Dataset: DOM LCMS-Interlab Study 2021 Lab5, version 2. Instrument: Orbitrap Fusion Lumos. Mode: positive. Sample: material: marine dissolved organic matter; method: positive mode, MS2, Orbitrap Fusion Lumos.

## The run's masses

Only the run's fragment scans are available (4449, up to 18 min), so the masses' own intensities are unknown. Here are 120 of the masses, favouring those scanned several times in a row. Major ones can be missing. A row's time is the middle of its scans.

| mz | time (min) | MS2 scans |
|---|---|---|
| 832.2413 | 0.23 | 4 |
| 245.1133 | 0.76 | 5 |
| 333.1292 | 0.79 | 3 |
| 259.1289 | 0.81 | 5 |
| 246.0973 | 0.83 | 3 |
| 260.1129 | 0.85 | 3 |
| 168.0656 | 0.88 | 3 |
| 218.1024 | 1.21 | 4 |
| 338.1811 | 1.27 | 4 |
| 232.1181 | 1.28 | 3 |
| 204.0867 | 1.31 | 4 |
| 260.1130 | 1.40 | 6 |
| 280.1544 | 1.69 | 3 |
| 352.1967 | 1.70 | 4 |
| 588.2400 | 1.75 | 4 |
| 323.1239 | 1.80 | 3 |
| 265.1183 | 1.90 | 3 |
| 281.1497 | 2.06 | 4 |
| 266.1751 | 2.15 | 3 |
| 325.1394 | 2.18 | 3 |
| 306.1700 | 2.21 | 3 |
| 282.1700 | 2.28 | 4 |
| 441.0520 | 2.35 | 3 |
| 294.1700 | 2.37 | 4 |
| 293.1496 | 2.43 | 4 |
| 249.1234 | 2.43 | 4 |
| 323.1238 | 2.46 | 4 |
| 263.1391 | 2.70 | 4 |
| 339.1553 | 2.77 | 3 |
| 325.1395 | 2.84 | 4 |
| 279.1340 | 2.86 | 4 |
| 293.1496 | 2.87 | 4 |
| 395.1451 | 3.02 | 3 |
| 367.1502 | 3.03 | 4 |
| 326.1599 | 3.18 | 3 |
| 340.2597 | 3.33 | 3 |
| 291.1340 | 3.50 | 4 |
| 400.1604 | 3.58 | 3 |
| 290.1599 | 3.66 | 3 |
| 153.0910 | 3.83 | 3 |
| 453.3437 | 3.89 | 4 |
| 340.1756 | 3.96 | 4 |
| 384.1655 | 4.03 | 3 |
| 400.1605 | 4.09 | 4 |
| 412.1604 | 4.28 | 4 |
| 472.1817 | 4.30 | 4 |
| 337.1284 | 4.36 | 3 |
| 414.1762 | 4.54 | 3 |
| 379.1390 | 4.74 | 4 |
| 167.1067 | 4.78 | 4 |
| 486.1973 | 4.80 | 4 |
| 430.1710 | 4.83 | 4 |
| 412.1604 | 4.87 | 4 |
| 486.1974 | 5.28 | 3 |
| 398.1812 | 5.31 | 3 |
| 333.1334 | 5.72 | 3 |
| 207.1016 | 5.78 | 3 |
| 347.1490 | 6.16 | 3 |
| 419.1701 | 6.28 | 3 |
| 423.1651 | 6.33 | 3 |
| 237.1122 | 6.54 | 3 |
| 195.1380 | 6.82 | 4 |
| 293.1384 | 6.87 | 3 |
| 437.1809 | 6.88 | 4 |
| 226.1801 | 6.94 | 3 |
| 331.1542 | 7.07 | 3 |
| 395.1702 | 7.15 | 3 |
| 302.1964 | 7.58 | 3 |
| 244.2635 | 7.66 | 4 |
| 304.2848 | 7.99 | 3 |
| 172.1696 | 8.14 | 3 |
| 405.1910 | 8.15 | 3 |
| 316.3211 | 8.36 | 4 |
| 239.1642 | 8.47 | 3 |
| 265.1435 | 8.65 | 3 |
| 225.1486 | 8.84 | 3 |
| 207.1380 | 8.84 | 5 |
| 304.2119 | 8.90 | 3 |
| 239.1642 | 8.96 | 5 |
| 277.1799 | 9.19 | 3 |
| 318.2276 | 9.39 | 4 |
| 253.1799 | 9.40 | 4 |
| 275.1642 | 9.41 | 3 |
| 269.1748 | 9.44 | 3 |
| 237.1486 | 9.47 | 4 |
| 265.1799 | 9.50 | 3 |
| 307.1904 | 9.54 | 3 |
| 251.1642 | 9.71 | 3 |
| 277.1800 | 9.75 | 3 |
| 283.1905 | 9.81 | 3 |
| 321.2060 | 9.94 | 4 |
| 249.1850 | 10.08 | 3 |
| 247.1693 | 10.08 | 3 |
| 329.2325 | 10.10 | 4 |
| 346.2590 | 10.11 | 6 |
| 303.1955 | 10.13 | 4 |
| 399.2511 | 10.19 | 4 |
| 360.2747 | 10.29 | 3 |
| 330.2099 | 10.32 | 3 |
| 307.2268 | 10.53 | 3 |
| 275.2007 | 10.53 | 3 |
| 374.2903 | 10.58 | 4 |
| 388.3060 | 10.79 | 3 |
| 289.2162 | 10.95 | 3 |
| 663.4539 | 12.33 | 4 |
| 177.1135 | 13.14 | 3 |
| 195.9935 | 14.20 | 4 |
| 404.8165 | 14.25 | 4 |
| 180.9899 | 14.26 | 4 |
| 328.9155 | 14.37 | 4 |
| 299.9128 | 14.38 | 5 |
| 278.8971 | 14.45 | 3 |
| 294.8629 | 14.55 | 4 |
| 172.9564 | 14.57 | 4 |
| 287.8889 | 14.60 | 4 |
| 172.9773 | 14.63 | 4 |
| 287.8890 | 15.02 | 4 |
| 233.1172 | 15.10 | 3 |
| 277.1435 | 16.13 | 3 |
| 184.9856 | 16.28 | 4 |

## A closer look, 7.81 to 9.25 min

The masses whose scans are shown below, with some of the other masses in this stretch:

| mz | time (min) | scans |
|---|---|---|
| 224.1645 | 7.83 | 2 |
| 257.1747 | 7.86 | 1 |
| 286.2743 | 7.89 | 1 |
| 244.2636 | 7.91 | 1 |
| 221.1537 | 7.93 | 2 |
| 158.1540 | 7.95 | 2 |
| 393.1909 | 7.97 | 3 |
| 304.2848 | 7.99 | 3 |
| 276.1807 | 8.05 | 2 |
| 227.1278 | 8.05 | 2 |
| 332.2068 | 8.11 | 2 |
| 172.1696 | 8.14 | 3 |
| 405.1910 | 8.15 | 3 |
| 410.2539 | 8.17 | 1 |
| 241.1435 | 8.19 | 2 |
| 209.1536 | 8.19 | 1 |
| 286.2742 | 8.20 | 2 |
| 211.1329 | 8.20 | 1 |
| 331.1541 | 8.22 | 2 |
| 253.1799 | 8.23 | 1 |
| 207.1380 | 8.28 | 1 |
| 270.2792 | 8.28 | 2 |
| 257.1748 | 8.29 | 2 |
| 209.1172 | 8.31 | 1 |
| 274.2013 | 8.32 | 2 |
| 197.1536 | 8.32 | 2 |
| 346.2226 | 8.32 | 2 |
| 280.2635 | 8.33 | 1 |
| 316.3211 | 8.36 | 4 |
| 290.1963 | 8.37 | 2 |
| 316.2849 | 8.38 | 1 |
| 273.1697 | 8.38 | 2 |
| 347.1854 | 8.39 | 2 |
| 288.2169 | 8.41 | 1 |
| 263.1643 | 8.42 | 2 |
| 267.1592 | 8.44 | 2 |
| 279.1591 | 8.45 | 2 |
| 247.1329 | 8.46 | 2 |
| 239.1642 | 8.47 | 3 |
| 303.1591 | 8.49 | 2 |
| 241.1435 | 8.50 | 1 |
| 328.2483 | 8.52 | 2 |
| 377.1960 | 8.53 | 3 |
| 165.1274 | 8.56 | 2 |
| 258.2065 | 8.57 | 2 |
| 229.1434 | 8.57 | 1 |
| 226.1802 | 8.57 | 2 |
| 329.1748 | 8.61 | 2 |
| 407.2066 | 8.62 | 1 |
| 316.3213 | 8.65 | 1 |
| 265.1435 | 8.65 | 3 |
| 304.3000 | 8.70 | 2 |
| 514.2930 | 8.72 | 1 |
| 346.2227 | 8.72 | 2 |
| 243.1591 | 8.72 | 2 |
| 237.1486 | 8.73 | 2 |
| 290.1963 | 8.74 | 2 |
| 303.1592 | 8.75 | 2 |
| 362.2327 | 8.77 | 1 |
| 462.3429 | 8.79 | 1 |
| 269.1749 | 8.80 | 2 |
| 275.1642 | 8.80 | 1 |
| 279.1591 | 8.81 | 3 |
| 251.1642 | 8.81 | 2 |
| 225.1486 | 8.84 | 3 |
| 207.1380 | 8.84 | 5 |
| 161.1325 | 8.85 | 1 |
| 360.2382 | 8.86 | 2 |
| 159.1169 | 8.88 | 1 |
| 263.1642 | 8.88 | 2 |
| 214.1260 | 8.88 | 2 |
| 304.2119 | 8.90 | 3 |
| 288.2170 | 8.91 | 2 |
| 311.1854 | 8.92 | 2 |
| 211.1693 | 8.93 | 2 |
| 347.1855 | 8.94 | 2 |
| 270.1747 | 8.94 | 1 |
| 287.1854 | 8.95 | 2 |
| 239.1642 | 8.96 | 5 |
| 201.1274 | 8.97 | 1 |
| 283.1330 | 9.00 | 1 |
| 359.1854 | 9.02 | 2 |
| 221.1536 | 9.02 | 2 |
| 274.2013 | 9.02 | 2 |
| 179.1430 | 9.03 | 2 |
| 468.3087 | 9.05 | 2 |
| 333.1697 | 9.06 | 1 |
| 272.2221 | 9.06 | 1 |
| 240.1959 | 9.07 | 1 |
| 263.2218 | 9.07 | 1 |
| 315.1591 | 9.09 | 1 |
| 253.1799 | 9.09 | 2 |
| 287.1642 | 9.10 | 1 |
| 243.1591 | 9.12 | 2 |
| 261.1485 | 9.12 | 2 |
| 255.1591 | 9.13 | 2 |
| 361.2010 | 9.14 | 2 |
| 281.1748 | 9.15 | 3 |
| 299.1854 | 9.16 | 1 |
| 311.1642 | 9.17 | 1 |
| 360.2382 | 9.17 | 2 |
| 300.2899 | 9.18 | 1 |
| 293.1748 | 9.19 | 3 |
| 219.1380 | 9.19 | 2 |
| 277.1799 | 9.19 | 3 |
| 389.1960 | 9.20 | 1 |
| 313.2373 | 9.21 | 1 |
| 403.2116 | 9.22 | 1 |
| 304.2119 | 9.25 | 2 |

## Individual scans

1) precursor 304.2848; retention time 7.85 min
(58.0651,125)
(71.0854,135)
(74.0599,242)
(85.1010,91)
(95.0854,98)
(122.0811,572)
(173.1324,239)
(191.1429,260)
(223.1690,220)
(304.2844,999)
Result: Tentative composition C17H38NO3+. Confidence 0.67.
Annotated peaks: 304.2844 C17H38NO3+ precursor | 122.0811 C4H12NO3+ (C13H26 lost) | 95.0854 C7H11+ | 85.1010 C6H13+ | 74.0599 C3H8NO+ | 71.0854 C5H11+ | 58.0651 C3H8N+
Possible structures for C17H37NO3 [M+H]+ (probability): N,N-bis(2-hydroxyethyl)tridecan-1-amine oxide, CCCCCCCCCCCCC[N+]([O-])(CCO)CCO: 0.48 | not listed: 0.52

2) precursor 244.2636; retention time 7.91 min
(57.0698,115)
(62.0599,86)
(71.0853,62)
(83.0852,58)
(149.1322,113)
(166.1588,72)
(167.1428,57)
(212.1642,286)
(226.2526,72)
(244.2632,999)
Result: Likely formula C15H33NO ([M+H]+, ion C15H34NO+).

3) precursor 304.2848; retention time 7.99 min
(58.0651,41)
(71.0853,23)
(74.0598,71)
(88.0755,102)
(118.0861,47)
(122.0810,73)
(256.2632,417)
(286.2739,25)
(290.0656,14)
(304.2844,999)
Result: Tentatively N,N-bis(2-hydroxyethyl)tridecan-1-amine oxide, CCCCCCCCCCCCC[N+]([O-])(CCO)CCO or a related isomer (C17H37NO3, [M+H]+). Confidence 0.55. Likely class: Organonitrogen compounds.
Annotated peaks: 304.2844 C17H38NO3+ precursor | 286.2739 C17H36NO2+ (H2O lost) | 256.2632 C16H34NO+ (CH4O2 lost) | 122.0810 C4H12NO3+ (C13H26 lost) | 118.0861 C5H12NO2+ (C12H26O lost) | 88.0755 C4H10NO+ | 74.0598 C3H8NO+ | 71.0853 C5H11+ | 58.0651 C3H8N+

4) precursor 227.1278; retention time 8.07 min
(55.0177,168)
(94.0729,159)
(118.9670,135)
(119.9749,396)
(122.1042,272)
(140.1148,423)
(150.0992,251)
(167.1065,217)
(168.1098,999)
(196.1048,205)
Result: Likely formula C12H18O4 ([M+H]+, ion C12H19O4+). Some main peaks are unassigned, so the spectrum may be mixed.

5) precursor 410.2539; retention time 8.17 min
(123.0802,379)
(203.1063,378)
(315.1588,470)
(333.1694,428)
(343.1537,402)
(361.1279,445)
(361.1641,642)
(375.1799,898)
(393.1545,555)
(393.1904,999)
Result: Composition C22H36NO6+; not identified further. This ion alone may not settle the call. Some main peaks are unassigned, so the spectrum may be mixed.

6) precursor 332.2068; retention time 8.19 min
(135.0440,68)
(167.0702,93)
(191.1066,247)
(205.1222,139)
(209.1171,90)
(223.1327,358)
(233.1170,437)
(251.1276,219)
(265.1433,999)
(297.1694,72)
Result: Likely formula C16H26O6 ([M+NH4]+, ion C16H30NO6+). Confidence 1.00.
Annotated peaks: 297.1694 C16H25O5+ (H2O + NH3 lost) | 265.1433 C15H21O4+ | 251.1276 C14H19O4+ | 233.1170 C14H17O3+ | 223.1327 C13H19O3+ | 205.1222 C13H17O2+ | 167.0702 C9H11O3+ | 135.0440 C8H7O2+

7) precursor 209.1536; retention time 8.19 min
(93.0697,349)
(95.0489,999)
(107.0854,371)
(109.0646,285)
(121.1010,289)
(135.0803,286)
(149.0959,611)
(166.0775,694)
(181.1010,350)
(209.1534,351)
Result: Likely formula C13H20O2 ([M+H]+, ion C13H21O2+). Confidence 0.83.
Annotated peaks: 209.1534 C13H21O2+ precursor | 149.0959 C10H13O+ (C3H8O lost) | 135.0803 C9H11O+ (C4H10O lost) | 121.1010 C9H13+ (C4H8O2 lost) | 109.0646 C7H9O+ (C6H12O lost) | 107.0854 C8H11+ (C5H10O2 lost) | 95.0489 C6H7O+ (C7H14O lost) | 93.0697 C7H9+ (C6H12O2 lost)

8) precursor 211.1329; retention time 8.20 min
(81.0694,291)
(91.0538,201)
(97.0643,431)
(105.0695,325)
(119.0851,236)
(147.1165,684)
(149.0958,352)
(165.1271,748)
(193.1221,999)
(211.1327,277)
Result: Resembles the [M+H]+ spectrum of Methyl jasmonate (CCC=CCC1C(=O)CCC1CC(=O)OC, m/z 225.1485); the precursor differs by -CH2. So [M+H]+ of C12H18O3. The link is tentative.
Annotated peaks: 211.1327 C12H19O3+ precursor | 193.1221 C12H17O2+ (H2O lost) | 165.1271 C11H17O+ (CH2O2 lost) | 149.0958 C10H13O+ (C2H6O2 lost) | 147.1165 C11H15+ (CH2O2 + H2O lost) | 119.0851 C9H11+ (C3H8O3 lost) | 105.0695 C8H9+ (C4H10O3 lost) | 97.0643 C6H9O+ (C6H10O2 lost) | 91.0538 C7H7+ (C5H12O3 lost) | 81.0694 C6H9+ (C6H10O3 lost)

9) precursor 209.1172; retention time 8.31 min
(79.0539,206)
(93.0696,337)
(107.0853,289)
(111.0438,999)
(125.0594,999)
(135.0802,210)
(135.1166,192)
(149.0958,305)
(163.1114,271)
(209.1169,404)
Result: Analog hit: 3-(2-methylpropyl)-3a,4,5,6-tetrahydro-2-benzofuran-1(3h)-one | CC(C)CC1OC(=O)C2=CCCCC21 | [M+H-H2O]+ | delta +31.9898 | +O2. Ion formula C12H17O3+. The formula is firmer than the structure.
Annotated peaks: 209.1169 C12H17O3+ precursor | 149.0958 C10H13O+ (C2H4O2 lost) | 135.1166 C10H15+ (C2H2O3 lost) | 135.0802 C9H11O+ (C3H6O2 lost) | 125.0594 C7H9O2+ (C5H8O lost) | 111.0438 C6H7O2+ (C6H10O lost) | 107.0853 C8H11+ (C4H6O3 lost) | 93.0696 C7H9+ (C5H8O3 lost) | 79.0539 C6H7+ (C6H10O3 lost)

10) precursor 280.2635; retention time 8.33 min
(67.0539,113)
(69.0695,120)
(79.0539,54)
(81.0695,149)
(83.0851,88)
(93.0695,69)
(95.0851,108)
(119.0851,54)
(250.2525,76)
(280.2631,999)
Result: Composition C18H34NO+; not identified further. Confidence 0.99.
Annotated peaks: 280.2631 C18H34NO+ precursor | 250.2525 C17H32N+ (CH2O lost) | 119.0851 C9H11+ | 95.0851 C7H11+ (C11H23NO lost) | 93.0695 C7H9+ (C11H25NO lost) | 83.0851 C6H11+ (C12H23NO lost) | 81.0695 C6H9+ (C12H25NO lost) | 79.0539 C6H7+ | 69.0695 C5H9+ | 67.0539 C5H7+

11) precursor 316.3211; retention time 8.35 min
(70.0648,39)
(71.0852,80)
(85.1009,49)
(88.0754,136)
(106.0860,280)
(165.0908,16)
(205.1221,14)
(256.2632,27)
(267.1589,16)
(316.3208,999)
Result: Composition C19H42NO2+; not identified further. Confidence 1.00.
Annotated peaks: 316.3208 C19H42NO2+ precursor | 256.2632 C16H34NO+ (C3H8O lost) | 85.1009 C6H13+ | 71.0852 C5H11+

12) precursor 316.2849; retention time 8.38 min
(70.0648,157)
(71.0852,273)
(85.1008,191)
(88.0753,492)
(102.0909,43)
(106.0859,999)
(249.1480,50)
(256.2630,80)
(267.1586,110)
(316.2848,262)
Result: Composition C18H38NO3+; not identified further. Confidence 1.00.
Annotated peaks: 316.2848 C18H38NO3+ precursor | 256.2630 C16H34NO+ (C2H4O2 lost) | 106.0859 C4H12NO2+ | 102.0909 C5H12NO+ | 88.0753 C4H10NO+ | 85.1008 C6H13+ | 71.0852 C5H11+ | 70.0648 C4H8N+
Possible structures for C18H37NO3 [M+H]+ (probability): N,N-bis(2-hydroxyethyl)tetradecanamide, CCCCCCCCCCCCCC(=O)N(CCO)CCO: 0.25 | not listed: 0.75

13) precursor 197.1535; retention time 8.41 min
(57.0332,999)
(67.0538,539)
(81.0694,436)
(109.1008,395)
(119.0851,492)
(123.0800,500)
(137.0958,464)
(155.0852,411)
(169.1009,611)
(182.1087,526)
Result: Composition C12H21O2+; not identified further. Confidence 1.00.
Annotated peaks: 137.0958 C9H13O+ (C3H8O lost) | 123.0800 C8H11O+ (C4H10O lost) | 119.0851 C9H11+ | 109.1008 C8H13+ (C4H8O2 lost) | 81.0694 C6H9+ (C6H12O2 lost) | 67.0538 C5H7+ (C7H14O2 lost) | 57.0332 C3H5O+ (C9H16O lost)

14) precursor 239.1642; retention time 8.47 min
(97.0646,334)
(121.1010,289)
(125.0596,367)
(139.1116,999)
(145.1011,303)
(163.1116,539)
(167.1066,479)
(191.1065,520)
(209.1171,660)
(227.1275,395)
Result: Tentative composition C14H23O3+. Confidence 0.55.
Annotated peaks: 209.1171 C12H17O3+ (C2H6 lost) | 191.1065 C12H15O2+ | 167.1066 C10H15O2+ (C4H8O lost) | 163.1116 C11H15O+ (C3H8O2 lost) | 145.1011 C11H13+ | 139.1116 C9H15O+ (C5H8O2 lost) | 125.0596 C7H9O2+ (C7H14O lost) | 121.1010 C9H13+ (C5H10O3 lost) | 97.0646 C6H9O+ (C8H14O2 lost)

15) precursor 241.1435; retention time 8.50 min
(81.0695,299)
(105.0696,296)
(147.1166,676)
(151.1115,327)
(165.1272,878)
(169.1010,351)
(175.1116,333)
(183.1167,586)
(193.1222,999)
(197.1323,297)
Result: Likely formula C13H20O4 ([M+H]+, ion C13H21O4+). Confidence 0.85.
Annotated peaks: 193.1222 C12H17O2+ (CH4O2 lost) | 175.1116 C12H15O+ | 169.1010 C13H13+ | 165.1272 C11H17O+ (C2H4O3 lost) | 151.1115 C10H15O+ (C3H6O3 lost) | 147.1166 C11H15+ (C2H6O4 lost) | 105.0696 C8H9+ (C5H12O4 lost) | 81.0695 C6H9+ (C7H12O4 lost)
Possible structures for C13H20O4 [M+H]+ (probability): hydroxymethyl 2-(3-oxo-2-pent-2-enylcyclopentyl)acetate, CCC=CCC1C(=O)CCC1CC(=O)OCO: 0.13 | not listed: 0.87

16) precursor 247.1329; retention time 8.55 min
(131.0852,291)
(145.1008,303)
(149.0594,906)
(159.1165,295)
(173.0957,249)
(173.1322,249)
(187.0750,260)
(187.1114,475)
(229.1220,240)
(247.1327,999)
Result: Composition C15H19O3+; not identified further. Confidence 1.00.
Annotated peaks: 247.1327 C15H19O3+ precursor | 229.1220 C15H17O2+ (H2O lost) | 187.1114 C13H15O+ (C2H4O2 lost) | 187.0750 C12H11O2+ (C3H8O lost) | 173.1322 C13H17+ (C2H2O3 lost) | 173.0957 C12H13O+ (C3H6O2 lost) | 159.1165 C12H15+ (C3H4O3 lost) | 149.0594 C9H9O2+ (C6H10O lost) | 145.1008 C11H13+ (C4H6O3 lost) | 131.0852 C10H11+ (C5H8O3 lost)

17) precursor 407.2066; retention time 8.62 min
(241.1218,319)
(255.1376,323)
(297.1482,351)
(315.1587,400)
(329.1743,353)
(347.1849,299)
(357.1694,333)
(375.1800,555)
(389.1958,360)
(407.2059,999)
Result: Likely formula C22H30O7 ([M+H]+, ion C22H31O7+). Confidence 0.83.
Annotated peaks: 407.2059 C22H31O7+ precursor | 389.1958 C22H29O6+ (H2O lost) | 375.1800 C21H27O6+ (CH4O lost) | 357.1694 C21H25O5+ | 347.1849 C20H27O5+ (C2H4O2 lost) | 329.1743 C20H25O4+ (C2H6O3 lost) | 315.1587 C19H23O4+ (C3H8O3 lost) | 297.1482 C19H21O3+ | 255.1376 C17H19O2+ (C5H12O5 lost) | 241.1218 C16H17O2+ (C6H14O5 lost)

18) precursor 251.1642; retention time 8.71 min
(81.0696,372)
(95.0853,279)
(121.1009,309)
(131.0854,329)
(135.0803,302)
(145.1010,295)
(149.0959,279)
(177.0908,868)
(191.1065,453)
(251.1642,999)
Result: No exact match. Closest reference: 2-Methyl-6-methylidene-9-propan-2-yl-11-oxatricyclo[6.2.1.01,5]undecan-8-ol, C=C1CC2(O)OC3(CC2C(C)C)C(C)CCC13 ([M+H-H2O]+ 219.1743), shifted by +31.9898 (+O2). That gives C15H23O3+. Treat the relationship as a lead only.
Annotated peaks: 251.1642 C15H23O3+ precursor | 191.1065 C12H15O2+ (C3H8O lost) | 177.0908 C11H13O2+ (C4H10O lost) | 149.0959 C10H13O+ (C5H10O2 lost) | 145.1010 C11H13+ (C4H10O3 lost) | 135.0803 C9H11O+ (C6H12O2 lost) | 131.0854 C10H11+ (C5H12O3 lost) | 121.1009 C9H13+ (C6H10O3 lost) | 95.0853 C7H11+ (C8H12O3 lost) | 81.0696 C6H9+ (C9H14O3 lost)

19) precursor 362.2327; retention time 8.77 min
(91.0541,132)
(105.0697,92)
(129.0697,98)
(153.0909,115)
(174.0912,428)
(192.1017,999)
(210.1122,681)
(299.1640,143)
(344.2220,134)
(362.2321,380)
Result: Composition C21H32NO4+; not identified further. Confidence 1.00.
Annotated peaks: 362.2321 C21H32NO4+ precursor | 344.2220 C21H30NO3+ (H2O lost) | 299.1640 C19H23O3+ | 210.1122 C11H16NO3+ (C10H16O lost) | 192.1017 C11H14NO2+ (C10H18O2 lost) | 174.0912 C11H12NO+ (C10H20O3 lost) | 153.0909 C9H13O2+ | 129.0697 C10H9+ | 105.0697 C8H9+ | 91.0541 C7H7+

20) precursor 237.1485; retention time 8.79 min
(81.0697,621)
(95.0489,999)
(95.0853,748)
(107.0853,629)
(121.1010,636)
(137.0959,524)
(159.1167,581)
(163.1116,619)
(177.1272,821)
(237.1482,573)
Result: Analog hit: FA 18:3;O2 | [M+H-H2O]+ | delta -56.0626 | -C4H8. That gives C14H21O3+. The formula is firmer than the structure.
Annotated peaks: 237.1482 C14H21O3+ precursor | 177.1272 C12H17O+ (C2H4O2 lost) | 163.1116 C11H15O+ (C3H6O2 lost) | 159.1167 C12H15+ (C2H6O3 lost) | 137.0959 C9H13O+ (C5H8O2 lost) | 121.1010 C9H13+ (C5H8O3 lost) | 107.0853 C8H11+ (C6H10O3 lost) | 95.0853 C7H11+ (C7H10O3 lost) | 95.0489 C6H7O+ (C8H14O2 lost) | 81.0697 C6H9+ (C8H12O3 lost)

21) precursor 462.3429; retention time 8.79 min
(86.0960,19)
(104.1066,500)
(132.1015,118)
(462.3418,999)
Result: Composition C24H48NO7+; not identified further. Confidence 0.90.
Annotated peaks: 462.3418 C24H48NO7+ precursor | 132.1015 C6H14NO2+ | 104.1066 C5H14NO+

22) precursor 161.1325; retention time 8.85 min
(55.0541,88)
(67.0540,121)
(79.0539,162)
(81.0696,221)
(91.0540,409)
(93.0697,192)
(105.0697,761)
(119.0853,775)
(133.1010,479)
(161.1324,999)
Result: Composition C12H17+; not identified further. Confidence 0.99.
Annotated peaks: 161.1324 C12H17+ precursor | 133.1010 C10H13+ (C2H4 lost) | 119.0853 C9H11+ (C3H6 lost) | 105.0697 C8H9+ (C4H8 lost) | 93.0697 C7H9+ (C5H8 lost) | 91.0540 C7H7+ (C5H10 lost) | 81.0696 C6H9+ (C6H8 lost) | 79.0539 C6H7+ (C6H10 lost) | 67.0540 C5H7+ (C7H10 lost) | 55.0541 C4H7+ (C8H10 lost)

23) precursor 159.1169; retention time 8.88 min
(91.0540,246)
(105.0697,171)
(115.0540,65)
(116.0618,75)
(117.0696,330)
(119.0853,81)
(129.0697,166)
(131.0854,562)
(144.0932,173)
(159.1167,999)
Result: Composition C12H15+; not identified further. Confidence 1.00.
Annotated peaks: 159.1167 C12H15+ precursor | 144.0932 C11H12+• | 131.0854 C10H11+ (C2H4 lost) | 129.0697 C10H9+ (C2H6 lost) | 119.0853 C9H11+ (C3H4 lost) | 117.0696 C9H9+ (C3H6 lost) | 116.0618 C9H8+• | 115.0540 C9H7+ (C3H8 lost) | 105.0697 C8H9+ (C4H6 lost) | 91.0540 C7H7+ (C5H8 lost)

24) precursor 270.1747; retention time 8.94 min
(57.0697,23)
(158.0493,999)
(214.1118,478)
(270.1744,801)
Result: Likely formula C12H23N5S ([M+H]+, ion C12H24N5S+). Confidence 0.99. Likely class: Triazines.
Annotated peaks: 270.1744 C12H24N5S+ precursor | 214.1118 C8H16N5S+ (C4H8 lost)
Possible structures for C12H23N5S [M+H]+ (probability): CSc1nc(NC(C)(C)C)nc(NC(C)(C)C)n1: 0.45 | not listed: 0.55

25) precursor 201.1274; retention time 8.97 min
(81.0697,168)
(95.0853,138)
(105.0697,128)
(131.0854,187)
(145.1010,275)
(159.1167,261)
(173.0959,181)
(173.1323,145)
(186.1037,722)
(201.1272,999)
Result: Composition C14H17O+; not identified further. Confidence 0.97.
Annotated peaks: 201.1272 C14H17O+ precursor | 186.1037 C13H14O+• | 173.1323 C13H17+ (CO lost) | 173.0959 C12H13O+ (C2H4 lost) | 159.1167 C12H15+ (C2H2O lost) | 145.1010 C11H13+ (C3H4O lost) | 131.0854 C10H11+ (C4H6O lost) | 105.0697 C8H9+ (C6H8O lost) | 95.0853 C7H11+ (C7H6O lost) | 81.0697 C6H9+ (C8H8O lost)

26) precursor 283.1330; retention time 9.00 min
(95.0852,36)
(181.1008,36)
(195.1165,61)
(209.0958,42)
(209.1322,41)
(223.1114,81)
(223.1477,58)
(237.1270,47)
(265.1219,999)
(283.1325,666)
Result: Composition C18H19O3+; not identified further. May be an in-source fragment. Confidence 1.00.
Annotated peaks: 283.1325 C18H19O3+ precursor | 265.1219 C18H17O2+ (H2O lost) | 237.1270 C17H17O+ (CH2O2 lost) | 223.1114 C16H15O+ (C2H4O2 lost) | 209.1322 C16H17+ (C2H2O3 lost) | 209.0958 C15H13O+ (C3H6O2 lost) | 195.1165 C15H15+ (C3H4O3 lost)

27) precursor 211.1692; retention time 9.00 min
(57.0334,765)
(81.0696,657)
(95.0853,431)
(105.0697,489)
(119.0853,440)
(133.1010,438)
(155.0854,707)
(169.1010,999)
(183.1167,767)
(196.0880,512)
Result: Likely formula C13H22O2 ([M+H]+, ion C13H23O2+). Confidence 0.95.
Annotated peaks: 133.1010 C10H13+ | 105.0697 C8H9+ | 95.0853 C7H11+ (C6H12O2 lost) | 81.0696 C6H9+ (C7H14O2 lost) | 57.0334 C3H5O+ (C10H18O lost)

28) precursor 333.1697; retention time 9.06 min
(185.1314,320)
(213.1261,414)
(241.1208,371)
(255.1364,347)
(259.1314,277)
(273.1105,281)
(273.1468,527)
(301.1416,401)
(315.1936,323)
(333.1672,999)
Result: Composition C19H25O5+; not identified further. Confidence 1.00.
Annotated peaks: 333.1672 C19H25O5+ precursor | 259.1314 C16H19O3+ (C3H6O2 lost) | 241.1208 C16H17O2+ (C3H8O3 lost) | 213.1261 C15H17O+ (C4H8O4 lost) | 185.1314 C14H17+ (C5H8O5 lost)

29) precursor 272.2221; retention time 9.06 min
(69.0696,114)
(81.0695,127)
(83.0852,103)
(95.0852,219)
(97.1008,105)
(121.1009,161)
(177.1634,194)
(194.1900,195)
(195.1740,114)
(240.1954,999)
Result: Composition C15H30NO3+; not identified further. Confidence 1.00.
Annotated peaks: 240.1954 C14H26NO2+ (CH4O lost) | 195.1740 C13H23O+ (C2H7NO2 lost) | 194.1900 C13H24N+ (C2H6O3 lost) | 177.1634 C13H21+ | 121.1009 C9H13+ | 97.1008 C7H13+ (C8H17NO3 lost) | 95.0852 C7H11+ (C8H19NO3 lost) | 83.0852 C6H11+ (C9H19NO3 lost) | 81.0695 C6H9+ (C9H21NO3 lost) | 69.0696 C5H9+

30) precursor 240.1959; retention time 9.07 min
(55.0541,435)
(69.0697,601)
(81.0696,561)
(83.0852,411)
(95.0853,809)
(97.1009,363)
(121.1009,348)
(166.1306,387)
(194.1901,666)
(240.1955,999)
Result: Composition C14H26NO2+; not identified further. Confidence 0.99.
Annotated peaks: 240.1955 C14H26NO2+ precursor | 194.1901 C13H24N+ (CH2O2 lost) | 121.1009 C9H13+ (C5H13NO2 lost) | 97.1009 C7H13+ (C7H13NO2 lost) | 95.0853 C7H11+ (C7H15NO2 lost) | 83.0852 C6H11+ (C8H15NO2 lost) | 81.0696 C6H9+ (C8H17NO2 lost) | 69.0697 C5H9+ (C9H17NO2 lost) | 55.0541 C4H7+ (C10H19NO2 lost)

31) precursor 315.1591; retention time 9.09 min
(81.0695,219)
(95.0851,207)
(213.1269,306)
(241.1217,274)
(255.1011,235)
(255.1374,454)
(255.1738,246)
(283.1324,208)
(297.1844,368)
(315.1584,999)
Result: Composition C19H23O4+; not identified further. Confidence 0.97.
Annotated peaks: 315.1584 C19H23O4+ precursor | 283.1324 C18H19O3+ (CH4O lost) | 255.1374 C17H19O2+ (C2H4O2 lost) | 255.1011 C16H15O3+ (C3H8O lost) | 241.1217 C16H17O2+ (C3H6O2 lost) | 213.1269 C15H17O+ (C4H6O3 lost) | 95.0851 C7H11+ | 81.0695 C6H9+

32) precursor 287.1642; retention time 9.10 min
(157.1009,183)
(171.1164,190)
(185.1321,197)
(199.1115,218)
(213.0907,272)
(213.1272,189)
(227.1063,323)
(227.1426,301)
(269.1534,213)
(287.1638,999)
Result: Composition C18H23O3+; not identified further. Confidence 1.00.
Annotated peaks: 287.1638 C18H23O3+ precursor | 269.1534 C18H21O2+ (H2O lost) | 227.1426 C16H19O+ (C2H4O2 lost) | 227.1063 C15H15O2+ (C3H8O lost) | 213.1272 C15H17O+ (C3H6O2 lost) | 213.0907 C14H13O2+ (C4H10O lost) | 199.1115 C14H15O+ (C4H8O2 lost) | 185.1321 C14H17+ (C4H6O3 lost) | 171.1164 C13H15+ (C5H8O3 lost) | 157.1009 C12H13+ (C6H10O3 lost)

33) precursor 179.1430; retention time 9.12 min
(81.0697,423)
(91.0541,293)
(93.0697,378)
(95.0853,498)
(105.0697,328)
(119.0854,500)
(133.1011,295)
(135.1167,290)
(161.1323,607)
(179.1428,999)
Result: Composition C12H19O+; not identified further. Confidence 1.00.
Annotated peaks: 179.1428 C12H19O+ precursor | 161.1323 C12H17+ (H2O lost) | 135.1167 C10H15+ (C2H4O lost) | 133.1011 C10H13+ (C2H6O lost) | 119.0854 C9H11+ (C3H8O lost) | 105.0697 C8H9+ (C4H10O lost) | 95.0853 C7H11+ (C5H8O lost) | 93.0697 C7H9+ (C5H10O lost) | 91.0541 C7H7+ (C5H12O lost) | 81.0697 C6H9+ (C6H10O lost)

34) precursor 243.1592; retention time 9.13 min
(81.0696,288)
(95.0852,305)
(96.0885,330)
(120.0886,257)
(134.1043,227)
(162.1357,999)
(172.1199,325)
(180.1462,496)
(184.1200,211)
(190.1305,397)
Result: Tentative composition C13H23O4+. Some main peaks are unassigned, so the spectrum may be mixed.

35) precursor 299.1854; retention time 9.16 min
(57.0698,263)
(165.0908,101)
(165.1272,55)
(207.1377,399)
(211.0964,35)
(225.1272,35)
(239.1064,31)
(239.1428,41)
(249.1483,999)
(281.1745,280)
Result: Composition C16H27O5+; not identified further. Confidence 1.00.
Annotated peaks: 281.1745 C16H25O4+ (H2O lost) | 249.1483 C15H21O3+ | 207.1377 C13H19O2+ (C3H8O3 lost) | 165.1272 C11H17O+ (C5H10O4 lost) | 165.0908 C10H13O2+ (C6H14O3 lost) | 57.0698 C4H9+

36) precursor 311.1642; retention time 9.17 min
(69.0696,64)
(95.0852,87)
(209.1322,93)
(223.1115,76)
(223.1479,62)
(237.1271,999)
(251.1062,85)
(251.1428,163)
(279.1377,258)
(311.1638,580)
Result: Composition C20H23O3+; not identified further. Confidence 1.00.
Annotated peaks: 311.1638 C20H23O3+ precursor | 279.1377 C19H19O2+ (CH4O lost) | 251.1428 C18H19O+ (C2H4O2 lost) | 251.1062 C17H15O2+ (C3H8O lost) | 237.1271 C17H17O+ (C3H6O2 lost) | 223.1479 C17H19+ (C3H4O3 lost) | 223.1115 C16H15O+ (C4H8O2 lost) | 209.1322 C16H17+ (C4H6O3 lost) | 95.0852 C7H11+ | 69.0696 C5H9+

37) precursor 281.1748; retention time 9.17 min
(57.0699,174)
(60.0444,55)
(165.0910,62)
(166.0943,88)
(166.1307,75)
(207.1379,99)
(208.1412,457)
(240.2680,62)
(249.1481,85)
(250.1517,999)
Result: Tentative composition C16H25O4+. Some main peaks are unassigned, so the spectrum may be mixed.

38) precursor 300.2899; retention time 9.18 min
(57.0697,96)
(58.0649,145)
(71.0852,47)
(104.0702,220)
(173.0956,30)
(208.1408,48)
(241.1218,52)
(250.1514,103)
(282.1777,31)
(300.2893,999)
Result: Composition C18H38NO2+; not identified further. Confidence 0.99. Likely class: Carboxylic acids and derivatives.
Annotated peaks: 300.2893 C18H38NO2+ precursor | 104.0702 C4H10NO2+ (C14H28 lost) | 71.0852 C5H11+ | 58.0649 C3H8N+ | 57.0697 C4H9+

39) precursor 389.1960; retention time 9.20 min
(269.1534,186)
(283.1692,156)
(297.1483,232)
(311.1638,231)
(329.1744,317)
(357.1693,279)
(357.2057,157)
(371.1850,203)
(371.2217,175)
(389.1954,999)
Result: Composition C22H29O6+; not identified further. Confidence 1.00.
Annotated peaks: 389.1954 C22H29O6+ precursor | 371.1850 C22H27O5+ (H2O lost) | 357.1693 C21H25O5+ (CH4O lost) | 329.1744 C20H25O4+ (C2H4O2 lost) | 311.1638 C20H23O3+ (C2H6O3 lost) | 297.1483 C19H21O3+ (C3H8O3 lost) | 283.1692 C19H23O2+ (C3H6O4 lost) | 269.1534 C18H21O2+ (C4H8O4 lost)

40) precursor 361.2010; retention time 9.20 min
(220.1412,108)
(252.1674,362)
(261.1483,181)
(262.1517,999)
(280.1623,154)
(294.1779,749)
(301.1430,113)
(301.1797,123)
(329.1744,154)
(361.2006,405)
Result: Composition C21H29O5+; not identified further. This scan alone may not settle the call. Some main peaks are unassigned, so the spectrum may be mixed.

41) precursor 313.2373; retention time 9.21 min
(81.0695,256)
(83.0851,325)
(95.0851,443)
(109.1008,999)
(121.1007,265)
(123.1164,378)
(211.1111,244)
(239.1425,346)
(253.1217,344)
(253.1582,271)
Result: Composition C18H33O4+; not identified further. Confidence 0.99.
Annotated peaks: 123.1164 C9H15+ (C9H18O4 lost) | 121.1007 C9H13+ (C9H20O4 lost) | 109.1008 C8H13+ | 95.0851 C7H11+ | 83.0851 C6H11+ | 81.0695 C6H9+

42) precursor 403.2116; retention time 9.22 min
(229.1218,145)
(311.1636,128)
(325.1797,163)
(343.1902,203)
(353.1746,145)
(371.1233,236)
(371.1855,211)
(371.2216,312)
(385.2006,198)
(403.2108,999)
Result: Composition C23H31O6+; not identified further. Confidence 0.99.
Annotated peaks: 403.2108 C23H31O6+ precursor | 385.2006 C23H29O5+ (H2O lost) | 371.1855 C22H27O5+ (CH4O lost) | 353.1746 C22H25O4+ | 343.1902 C21H27O4+ (C2H4O2 lost) | 325.1797 C21H25O3+ (C2H6O3 lost) | 311.1636 C20H23O3+ (C3H8O3 lost) | 229.1218 C15H17O2+ (C8H14O4 lost)

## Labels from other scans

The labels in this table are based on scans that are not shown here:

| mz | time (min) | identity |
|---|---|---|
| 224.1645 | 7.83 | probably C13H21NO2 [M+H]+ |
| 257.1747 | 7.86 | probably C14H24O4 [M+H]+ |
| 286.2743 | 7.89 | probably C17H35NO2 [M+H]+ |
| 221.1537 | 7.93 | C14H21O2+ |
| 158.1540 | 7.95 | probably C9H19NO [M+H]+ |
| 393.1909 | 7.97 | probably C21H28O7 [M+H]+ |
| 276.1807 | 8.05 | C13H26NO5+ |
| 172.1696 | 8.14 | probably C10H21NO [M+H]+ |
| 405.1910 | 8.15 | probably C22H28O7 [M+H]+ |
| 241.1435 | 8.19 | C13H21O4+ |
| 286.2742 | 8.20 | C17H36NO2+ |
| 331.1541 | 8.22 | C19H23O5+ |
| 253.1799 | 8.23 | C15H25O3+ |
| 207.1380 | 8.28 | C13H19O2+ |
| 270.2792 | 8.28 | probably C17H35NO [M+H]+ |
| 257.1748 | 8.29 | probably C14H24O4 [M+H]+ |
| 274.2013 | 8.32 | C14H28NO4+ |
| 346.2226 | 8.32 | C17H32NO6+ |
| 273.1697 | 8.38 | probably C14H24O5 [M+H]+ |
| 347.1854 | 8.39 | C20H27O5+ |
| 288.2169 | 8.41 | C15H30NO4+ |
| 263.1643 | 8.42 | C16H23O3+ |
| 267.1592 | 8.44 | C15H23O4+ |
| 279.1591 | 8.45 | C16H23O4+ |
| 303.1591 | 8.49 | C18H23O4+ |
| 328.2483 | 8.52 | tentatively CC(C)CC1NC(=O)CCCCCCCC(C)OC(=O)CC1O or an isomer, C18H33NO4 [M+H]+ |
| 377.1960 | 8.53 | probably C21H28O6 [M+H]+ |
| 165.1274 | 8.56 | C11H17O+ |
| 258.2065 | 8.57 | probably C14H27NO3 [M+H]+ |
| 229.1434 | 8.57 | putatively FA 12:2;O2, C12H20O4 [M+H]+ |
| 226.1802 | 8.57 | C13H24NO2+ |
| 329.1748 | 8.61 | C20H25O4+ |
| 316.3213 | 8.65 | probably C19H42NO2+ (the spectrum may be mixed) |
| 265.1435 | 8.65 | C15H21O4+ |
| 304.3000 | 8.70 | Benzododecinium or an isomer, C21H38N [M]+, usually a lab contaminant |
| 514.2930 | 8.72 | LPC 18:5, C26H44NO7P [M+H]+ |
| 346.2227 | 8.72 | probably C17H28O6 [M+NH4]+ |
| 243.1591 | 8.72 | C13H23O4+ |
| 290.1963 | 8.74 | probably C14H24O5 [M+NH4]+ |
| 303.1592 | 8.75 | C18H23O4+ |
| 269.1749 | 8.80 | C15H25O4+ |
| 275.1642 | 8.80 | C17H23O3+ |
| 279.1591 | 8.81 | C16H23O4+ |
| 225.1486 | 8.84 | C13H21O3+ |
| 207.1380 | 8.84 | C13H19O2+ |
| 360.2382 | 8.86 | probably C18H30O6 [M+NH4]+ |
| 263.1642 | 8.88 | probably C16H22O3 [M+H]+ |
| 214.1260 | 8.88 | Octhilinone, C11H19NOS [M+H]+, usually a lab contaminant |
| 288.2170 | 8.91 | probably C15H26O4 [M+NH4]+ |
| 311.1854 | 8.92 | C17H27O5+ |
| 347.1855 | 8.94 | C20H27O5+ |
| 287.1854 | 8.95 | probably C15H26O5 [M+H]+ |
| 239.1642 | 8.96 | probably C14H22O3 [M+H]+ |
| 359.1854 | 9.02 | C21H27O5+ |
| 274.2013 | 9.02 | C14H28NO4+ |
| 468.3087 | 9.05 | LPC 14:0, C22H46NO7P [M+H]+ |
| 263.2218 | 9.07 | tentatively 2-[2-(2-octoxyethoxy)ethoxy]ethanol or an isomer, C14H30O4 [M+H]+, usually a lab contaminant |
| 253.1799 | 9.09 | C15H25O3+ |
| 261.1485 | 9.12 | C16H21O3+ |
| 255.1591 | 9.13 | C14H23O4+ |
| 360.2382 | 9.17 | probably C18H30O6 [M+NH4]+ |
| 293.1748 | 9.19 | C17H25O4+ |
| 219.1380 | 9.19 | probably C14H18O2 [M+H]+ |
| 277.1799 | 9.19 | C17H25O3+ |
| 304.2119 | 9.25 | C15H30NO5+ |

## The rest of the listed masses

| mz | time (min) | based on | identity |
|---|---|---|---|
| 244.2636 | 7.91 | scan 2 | probably C15H33NO [M+H]+ |
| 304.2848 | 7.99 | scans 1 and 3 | tentatively N,N-bis(2-hydroxyethyl)tridecan-1-amine oxide or an isomer, C17H37NO3 [M+H]+, usually a lab contaminant |
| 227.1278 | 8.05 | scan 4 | probably C12H18O4 [M+H]+ (the spectrum may be mixed) |
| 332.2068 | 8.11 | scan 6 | probably C16H26O6 [M+NH4]+ |
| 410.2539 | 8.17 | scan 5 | probably C22H36NO6+ (the spectrum may be mixed) |
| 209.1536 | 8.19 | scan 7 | probably C13H20O2 [M+H]+ |
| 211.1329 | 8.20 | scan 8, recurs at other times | probably C12H18O3 [M+H]+ (perhaps background, or a peak's tail) |
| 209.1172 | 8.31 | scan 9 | C12H17O3+ |
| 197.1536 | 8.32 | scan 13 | C12H21O2+ |
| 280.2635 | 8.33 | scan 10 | C18H34NO+ |
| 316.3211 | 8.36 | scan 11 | C19H42NO2+ |
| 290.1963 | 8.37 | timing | probably [M+NH4]+ of the molecule that gives 273.1697 (C14H24O5) |
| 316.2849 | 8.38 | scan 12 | C18H38NO3+ |
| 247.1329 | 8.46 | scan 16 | C15H19O3+ |
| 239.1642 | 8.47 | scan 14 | tentatively C14H23O3+ |
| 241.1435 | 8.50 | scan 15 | probably C13H20O4 [M+H]+ |
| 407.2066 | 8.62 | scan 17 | probably C22H30O7 [M+H]+ |
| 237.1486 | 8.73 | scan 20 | C14H21O3+ |
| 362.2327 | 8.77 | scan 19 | C21H32NO4+ |
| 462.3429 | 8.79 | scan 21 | C24H48NO7+ |
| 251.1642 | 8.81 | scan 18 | C15H23O3+ |
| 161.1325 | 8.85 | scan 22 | C12H17+ |
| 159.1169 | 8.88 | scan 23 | C12H15+ |
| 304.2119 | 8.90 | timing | probably [M+NH4]+ of the molecule that gives 287.1854 (C15H26O5) |
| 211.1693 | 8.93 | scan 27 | probably C13H22O2 [M+H]+ |
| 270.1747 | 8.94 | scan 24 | probably C12H23N5S [M+H]+ |
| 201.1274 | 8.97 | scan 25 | C14H17O+ |
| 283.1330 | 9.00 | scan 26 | C18H19O3+ |
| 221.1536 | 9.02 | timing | probably [M+H-H2O]+ of the molecule that gives 239.1642 (C14H22O3) |
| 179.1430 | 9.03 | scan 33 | C12H19O+ |
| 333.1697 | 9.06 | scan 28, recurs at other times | C19H25O5+ (perhaps background, or a peak's tail) |
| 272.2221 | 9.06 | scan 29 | C15H30NO3+ |
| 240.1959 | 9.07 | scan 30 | C14H26NO2+ |
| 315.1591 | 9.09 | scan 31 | C19H23O4+ |
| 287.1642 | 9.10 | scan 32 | C18H23O3+ |
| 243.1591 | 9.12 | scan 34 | tentatively C13H23O4+ (the spectrum may be mixed) |
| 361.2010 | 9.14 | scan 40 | probably C21H29O5+ (the spectrum may be mixed) |
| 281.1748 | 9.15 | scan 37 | tentatively C16H25O4+ (the spectrum may be mixed) |
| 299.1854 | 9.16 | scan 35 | C16H27O5+ |
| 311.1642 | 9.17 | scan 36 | C20H23O3+ |
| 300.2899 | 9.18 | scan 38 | C18H38NO2+ |
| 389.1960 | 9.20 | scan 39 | C22H29O6+ |
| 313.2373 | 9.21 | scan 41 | C18H33O4+ |
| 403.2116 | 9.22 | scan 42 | C23H31O6+ |

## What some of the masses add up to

- At 8.38 min, 2 masses probably come from one molecule, C14H24O5: 273.1697 [M+H]+ and 290.1963 [M+NH4]+.
- At 8.95 min, 2 masses probably come from one molecule, C15H26O5: 287.1854 [M+H]+ and 304.2119 [M+NH4]+.
- At 8.96 min, 2 masses probably come from one molecule, C14H22O3: 239.1642 [M+H]+ and 221.1536 [M+H-H2O]+.